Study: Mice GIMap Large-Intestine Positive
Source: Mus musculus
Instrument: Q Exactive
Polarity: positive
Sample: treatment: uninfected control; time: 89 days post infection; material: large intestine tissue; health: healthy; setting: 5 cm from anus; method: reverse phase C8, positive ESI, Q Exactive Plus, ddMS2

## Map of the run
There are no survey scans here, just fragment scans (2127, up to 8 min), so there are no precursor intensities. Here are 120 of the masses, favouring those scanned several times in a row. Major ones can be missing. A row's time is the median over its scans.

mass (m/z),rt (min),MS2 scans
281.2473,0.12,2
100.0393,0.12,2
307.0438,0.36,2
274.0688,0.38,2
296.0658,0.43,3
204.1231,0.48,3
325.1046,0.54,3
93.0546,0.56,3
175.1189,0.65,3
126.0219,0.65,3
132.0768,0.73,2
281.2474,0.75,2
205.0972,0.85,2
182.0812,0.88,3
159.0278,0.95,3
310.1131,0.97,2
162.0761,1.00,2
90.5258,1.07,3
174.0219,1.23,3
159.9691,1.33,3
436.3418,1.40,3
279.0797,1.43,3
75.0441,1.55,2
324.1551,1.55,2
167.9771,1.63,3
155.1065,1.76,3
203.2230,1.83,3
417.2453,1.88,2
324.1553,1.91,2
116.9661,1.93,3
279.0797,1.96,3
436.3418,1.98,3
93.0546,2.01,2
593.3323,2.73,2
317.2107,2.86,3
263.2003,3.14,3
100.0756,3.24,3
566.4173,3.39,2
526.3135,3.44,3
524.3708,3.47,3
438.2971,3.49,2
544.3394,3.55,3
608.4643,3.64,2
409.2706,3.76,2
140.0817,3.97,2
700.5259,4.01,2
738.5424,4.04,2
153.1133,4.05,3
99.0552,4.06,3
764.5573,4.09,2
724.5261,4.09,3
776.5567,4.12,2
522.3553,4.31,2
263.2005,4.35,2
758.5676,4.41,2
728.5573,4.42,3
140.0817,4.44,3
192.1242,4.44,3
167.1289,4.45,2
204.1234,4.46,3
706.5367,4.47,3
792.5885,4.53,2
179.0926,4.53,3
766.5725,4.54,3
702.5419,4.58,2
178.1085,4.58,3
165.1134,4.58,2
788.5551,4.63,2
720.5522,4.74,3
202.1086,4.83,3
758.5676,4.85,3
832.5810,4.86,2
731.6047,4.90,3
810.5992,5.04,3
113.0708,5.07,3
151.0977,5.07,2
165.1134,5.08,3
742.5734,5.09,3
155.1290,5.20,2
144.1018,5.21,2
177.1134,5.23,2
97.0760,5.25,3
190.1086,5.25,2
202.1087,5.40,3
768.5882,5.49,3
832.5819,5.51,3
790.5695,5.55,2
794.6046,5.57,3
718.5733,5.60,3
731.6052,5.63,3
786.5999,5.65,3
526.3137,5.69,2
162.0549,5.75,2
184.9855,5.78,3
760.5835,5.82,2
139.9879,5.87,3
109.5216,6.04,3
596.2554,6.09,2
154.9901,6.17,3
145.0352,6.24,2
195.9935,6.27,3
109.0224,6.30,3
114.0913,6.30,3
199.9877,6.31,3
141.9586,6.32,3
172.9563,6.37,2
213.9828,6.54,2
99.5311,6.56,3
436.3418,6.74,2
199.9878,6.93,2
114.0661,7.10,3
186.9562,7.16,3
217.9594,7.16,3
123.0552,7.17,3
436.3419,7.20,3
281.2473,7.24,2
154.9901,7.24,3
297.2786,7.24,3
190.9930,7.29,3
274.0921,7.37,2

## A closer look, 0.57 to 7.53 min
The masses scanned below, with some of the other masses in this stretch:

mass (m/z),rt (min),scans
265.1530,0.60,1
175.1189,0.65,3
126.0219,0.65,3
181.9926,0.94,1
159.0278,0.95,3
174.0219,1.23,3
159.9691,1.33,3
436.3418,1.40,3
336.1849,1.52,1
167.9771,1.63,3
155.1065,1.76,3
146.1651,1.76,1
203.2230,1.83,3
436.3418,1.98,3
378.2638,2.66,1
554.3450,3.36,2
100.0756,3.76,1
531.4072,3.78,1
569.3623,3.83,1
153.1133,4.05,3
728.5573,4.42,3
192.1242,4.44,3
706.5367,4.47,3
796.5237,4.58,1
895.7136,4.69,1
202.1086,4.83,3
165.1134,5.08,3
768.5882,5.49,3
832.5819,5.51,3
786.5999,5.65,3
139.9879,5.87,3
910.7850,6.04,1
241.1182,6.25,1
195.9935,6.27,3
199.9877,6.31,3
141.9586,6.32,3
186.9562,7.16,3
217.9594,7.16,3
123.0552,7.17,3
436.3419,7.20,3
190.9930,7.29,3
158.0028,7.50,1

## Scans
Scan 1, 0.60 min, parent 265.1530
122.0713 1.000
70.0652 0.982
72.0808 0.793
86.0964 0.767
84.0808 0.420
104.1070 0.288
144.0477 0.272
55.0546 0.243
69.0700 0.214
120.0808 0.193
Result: C14H21N2O3+; most likely C14H20N2O3 as [M+H]+. No structure assigned. Class: Carboxylic acids and derivatives.

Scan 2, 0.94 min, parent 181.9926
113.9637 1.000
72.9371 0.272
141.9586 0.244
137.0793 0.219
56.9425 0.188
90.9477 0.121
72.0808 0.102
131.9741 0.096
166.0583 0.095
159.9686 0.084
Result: Likely iron adduct ion: FeC3H12NO2S+.

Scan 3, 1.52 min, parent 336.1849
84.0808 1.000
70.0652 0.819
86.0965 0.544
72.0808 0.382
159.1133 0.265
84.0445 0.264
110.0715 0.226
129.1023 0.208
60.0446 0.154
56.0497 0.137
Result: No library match. No formula scored well. Fragments with one fitting formula: 86.0965 C5H12N+, 84.0808 C5H10N+, 84.0445 C4H6NO+, 72.0808 C4H10N+, 70.0652 C4H8N+.

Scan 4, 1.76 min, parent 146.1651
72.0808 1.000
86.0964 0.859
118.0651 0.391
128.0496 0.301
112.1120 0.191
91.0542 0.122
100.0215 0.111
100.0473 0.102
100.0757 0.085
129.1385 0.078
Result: [M+H]+ of C7H19N3; best candidate, uncertain: spermidine, NCCCCNCCCN. Class: Organonitrogen compounds.
Chance of each structure for C7H19N3 [M+H]+:
- spermidine, NCCCCNCCCN: 65%
- none of these: 35%

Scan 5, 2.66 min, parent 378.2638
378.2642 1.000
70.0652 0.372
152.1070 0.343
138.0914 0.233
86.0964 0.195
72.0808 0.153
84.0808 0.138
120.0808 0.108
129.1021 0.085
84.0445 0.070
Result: Best ion formula, uncertain: C22H36NO4+.

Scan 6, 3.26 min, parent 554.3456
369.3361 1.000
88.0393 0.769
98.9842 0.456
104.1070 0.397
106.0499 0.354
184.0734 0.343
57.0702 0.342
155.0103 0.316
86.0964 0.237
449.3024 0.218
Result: Tentatively the lipid LPS 20:0 (C26H52NO9P, [M+H]+).

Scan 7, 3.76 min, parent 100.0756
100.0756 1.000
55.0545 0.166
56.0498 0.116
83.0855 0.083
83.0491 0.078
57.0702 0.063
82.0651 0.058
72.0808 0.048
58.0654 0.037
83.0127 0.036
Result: C5H10NO+; most likely C5H9NO as [M+H]+. No structure assigned.

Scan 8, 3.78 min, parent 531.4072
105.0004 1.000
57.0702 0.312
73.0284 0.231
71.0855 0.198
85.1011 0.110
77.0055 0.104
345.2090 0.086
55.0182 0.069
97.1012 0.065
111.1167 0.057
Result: [M+H]+ of C30H58O5S; probably CCCCCCCCCCCCOC(=O)CCSCCC(=O)OCCCCCCC(O)CCCCC or a near isomer. Class: Carboxylic acids and derivatives.

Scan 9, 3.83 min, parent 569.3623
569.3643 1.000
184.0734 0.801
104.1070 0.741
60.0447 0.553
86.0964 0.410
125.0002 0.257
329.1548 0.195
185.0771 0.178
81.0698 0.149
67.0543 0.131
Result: Appears at about the same time as scan 8, and together they fit one molecule, C30H58O5S, as [M+H]+ there and [M+K]+ here. Without that clue: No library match. No formula scored well. Fragments with one fitting formula: 104.1070 C5H14NO+, 86.0964 C5H12N+, 81.0698 C6H9+, 67.0543 C5H7+, 60.0447 C2H6NO+.

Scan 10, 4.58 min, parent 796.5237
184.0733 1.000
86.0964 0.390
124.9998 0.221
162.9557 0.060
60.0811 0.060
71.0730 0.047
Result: Best ion formula, uncertain: C45H76NNaO7P+. This ion alone may not settle the call.

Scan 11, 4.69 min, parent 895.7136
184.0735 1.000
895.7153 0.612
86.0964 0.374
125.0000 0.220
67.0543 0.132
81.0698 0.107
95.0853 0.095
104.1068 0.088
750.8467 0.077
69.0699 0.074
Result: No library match. No formula scored well. Fragments with one fitting formula: 104.1068 C5H14NO+, 95.0853 C7H11+, 86.0964 C5H12N+, 81.0698 C6H9+, 67.0543 C5H7+.

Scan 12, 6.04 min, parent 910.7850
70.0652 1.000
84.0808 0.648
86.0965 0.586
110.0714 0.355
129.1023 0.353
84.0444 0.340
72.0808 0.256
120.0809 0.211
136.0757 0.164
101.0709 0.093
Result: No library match. No formula scored well. Fragments with one fitting formula: 129.1023 C6H13N2O+, 110.0714 C5H8N3+, 86.0965 C5H12N+, 84.0808 C5H10N+, 70.0652 C4H8N+.

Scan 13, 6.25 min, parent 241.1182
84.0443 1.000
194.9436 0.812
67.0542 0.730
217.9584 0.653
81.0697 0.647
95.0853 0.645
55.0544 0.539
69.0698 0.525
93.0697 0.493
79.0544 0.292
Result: Best ion formula, uncertain: C11H17N2O4+.

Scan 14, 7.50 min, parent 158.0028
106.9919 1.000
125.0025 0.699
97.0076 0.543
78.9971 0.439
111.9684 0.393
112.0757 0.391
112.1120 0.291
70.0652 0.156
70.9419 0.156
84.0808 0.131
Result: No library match. No formula scored well.

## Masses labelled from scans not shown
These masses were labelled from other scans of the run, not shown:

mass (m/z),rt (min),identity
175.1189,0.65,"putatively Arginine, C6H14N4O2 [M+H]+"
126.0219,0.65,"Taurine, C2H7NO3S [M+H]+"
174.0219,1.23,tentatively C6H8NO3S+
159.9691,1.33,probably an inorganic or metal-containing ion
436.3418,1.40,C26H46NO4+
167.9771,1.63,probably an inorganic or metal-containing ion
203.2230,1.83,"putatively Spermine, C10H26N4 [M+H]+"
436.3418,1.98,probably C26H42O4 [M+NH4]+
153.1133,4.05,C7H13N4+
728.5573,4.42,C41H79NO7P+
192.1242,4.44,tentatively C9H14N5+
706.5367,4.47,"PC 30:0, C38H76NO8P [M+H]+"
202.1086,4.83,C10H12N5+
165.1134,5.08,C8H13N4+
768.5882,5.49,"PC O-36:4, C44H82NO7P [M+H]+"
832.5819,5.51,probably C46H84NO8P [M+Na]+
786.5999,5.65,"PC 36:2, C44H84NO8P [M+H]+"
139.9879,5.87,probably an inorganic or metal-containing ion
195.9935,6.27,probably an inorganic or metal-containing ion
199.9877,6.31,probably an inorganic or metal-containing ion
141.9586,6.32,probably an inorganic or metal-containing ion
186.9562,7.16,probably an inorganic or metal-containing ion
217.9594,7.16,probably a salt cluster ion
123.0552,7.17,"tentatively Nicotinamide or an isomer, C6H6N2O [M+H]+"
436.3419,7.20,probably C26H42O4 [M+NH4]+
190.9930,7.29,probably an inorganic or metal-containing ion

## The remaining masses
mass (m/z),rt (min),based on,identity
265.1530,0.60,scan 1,probably C14H20N2O3 [M+H]+
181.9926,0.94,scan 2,probably an iron adduct ion
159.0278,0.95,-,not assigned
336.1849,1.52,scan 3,not assigned
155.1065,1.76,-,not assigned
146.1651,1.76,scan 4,"tentatively spermidine, C7H19N3 [M+H]+"
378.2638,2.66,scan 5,tentatively C22H36NO4+
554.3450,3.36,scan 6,"tentatively LPS 20:0, C26H52NO9P [M+H]+"
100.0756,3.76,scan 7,probably C5H9NO [M+H]+
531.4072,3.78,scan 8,"likely CCCCCCCCCCCCOC(=O)CCSCCC(=O)OCCCCCCC(O)CCCCC or an isomer, C30H58O5S [M+H]+, usually a lab contaminant"
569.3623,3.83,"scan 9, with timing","probably [M+K]+ of the molecule that gives 531.4072 (likely CCCCCCCCCCCCOC(=O)CCSCCC(=O)OCCCCCCC(O)CCCCC or an isomer), usually a lab contaminant"
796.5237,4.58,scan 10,tentatively C45H76NNaO7P+
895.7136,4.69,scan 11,not assigned
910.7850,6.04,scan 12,not assigned
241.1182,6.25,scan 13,tentatively C11H17N2O4+
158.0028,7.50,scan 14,not assigned

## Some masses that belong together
- At 3.78 min, 2 masses probably come from one molecule, likely CCCCCCCCCCCCOC(=O)CCSCCC(=O)OCCCCCCC(O)CCCCC or an isomer (C30H58O5S), usually a lab contaminant: 531.4072 [M+H]+ and 569.3623 [M+K]+.